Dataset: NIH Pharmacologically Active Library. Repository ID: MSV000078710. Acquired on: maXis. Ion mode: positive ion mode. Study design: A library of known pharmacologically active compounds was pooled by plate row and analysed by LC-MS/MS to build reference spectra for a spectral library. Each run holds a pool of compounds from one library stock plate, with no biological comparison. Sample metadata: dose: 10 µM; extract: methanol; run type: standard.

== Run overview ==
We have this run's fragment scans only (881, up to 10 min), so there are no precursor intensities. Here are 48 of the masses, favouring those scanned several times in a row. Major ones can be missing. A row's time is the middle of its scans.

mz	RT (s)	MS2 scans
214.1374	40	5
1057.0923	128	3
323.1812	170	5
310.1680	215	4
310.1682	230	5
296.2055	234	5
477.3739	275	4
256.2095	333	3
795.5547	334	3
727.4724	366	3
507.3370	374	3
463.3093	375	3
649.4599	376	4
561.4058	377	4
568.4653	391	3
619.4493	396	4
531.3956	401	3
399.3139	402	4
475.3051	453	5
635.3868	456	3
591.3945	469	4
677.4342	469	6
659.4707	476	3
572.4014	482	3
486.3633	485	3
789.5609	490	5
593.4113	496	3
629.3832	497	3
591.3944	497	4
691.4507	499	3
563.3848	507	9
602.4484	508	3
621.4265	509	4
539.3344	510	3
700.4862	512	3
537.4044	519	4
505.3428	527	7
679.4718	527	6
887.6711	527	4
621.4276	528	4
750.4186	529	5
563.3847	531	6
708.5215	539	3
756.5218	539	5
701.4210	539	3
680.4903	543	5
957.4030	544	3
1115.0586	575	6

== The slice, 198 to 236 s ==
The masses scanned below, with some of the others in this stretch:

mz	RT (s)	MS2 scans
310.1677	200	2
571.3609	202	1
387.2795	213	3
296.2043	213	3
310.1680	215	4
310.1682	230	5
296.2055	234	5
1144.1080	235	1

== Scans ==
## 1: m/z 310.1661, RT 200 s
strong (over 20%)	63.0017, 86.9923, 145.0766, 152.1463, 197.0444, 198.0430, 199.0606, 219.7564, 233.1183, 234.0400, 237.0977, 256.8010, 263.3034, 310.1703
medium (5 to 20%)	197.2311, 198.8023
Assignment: Tentative composition C20H24NS+. This scan alone may not settle the call. Some main peaks are unassigned, so the spectrum may be mixed.

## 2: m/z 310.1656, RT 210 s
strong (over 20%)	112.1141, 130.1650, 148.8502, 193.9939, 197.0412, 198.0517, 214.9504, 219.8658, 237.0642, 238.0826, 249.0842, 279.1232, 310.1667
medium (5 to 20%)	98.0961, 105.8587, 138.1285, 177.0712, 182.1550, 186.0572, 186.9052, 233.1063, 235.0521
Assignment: [M+H]+ of C20H23NS; best candidate, uncertain: Metixene, CN1CCCC(CC2c3ccccc3Sc3ccccc32)C1. Some main peaks are unassigned, so the spectrum may be mixed.

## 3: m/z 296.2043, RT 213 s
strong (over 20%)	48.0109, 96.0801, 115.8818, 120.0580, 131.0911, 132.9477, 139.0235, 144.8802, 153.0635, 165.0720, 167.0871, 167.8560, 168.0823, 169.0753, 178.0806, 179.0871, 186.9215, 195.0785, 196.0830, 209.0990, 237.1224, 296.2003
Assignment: Tentative composition C20H26NO+. This scan alone may not settle the call. Some main peaks are unassigned, so the spectrum may be mixed.

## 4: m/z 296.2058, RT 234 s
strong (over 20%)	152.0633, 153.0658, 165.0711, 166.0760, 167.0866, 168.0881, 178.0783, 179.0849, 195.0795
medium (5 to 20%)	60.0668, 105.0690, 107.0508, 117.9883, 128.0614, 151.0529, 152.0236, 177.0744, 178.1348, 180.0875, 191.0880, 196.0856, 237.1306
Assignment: Tentative composition C20H26NO+. Estimated probability 0.80.
Peaks:
- 195.0795 = C14H11O+
- 179.0849 = C14H11+
- 167.0866 = C13H11+
- 165.0711 = C13H9+
- 151.0529 = C12H7+
- 105.0690 = C8H9+

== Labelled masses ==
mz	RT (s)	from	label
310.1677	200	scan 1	tentatively C20H24NS+ (the spectrum may be mixed)
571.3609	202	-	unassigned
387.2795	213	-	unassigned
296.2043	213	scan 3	tentatively C20H26NO+ (the spectrum may be mixed)
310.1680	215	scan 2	tentatively Metixene, C20H23NS [M+H]+ (the spectrum may be mixed)
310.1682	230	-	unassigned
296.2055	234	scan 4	tentatively C20H26NO+
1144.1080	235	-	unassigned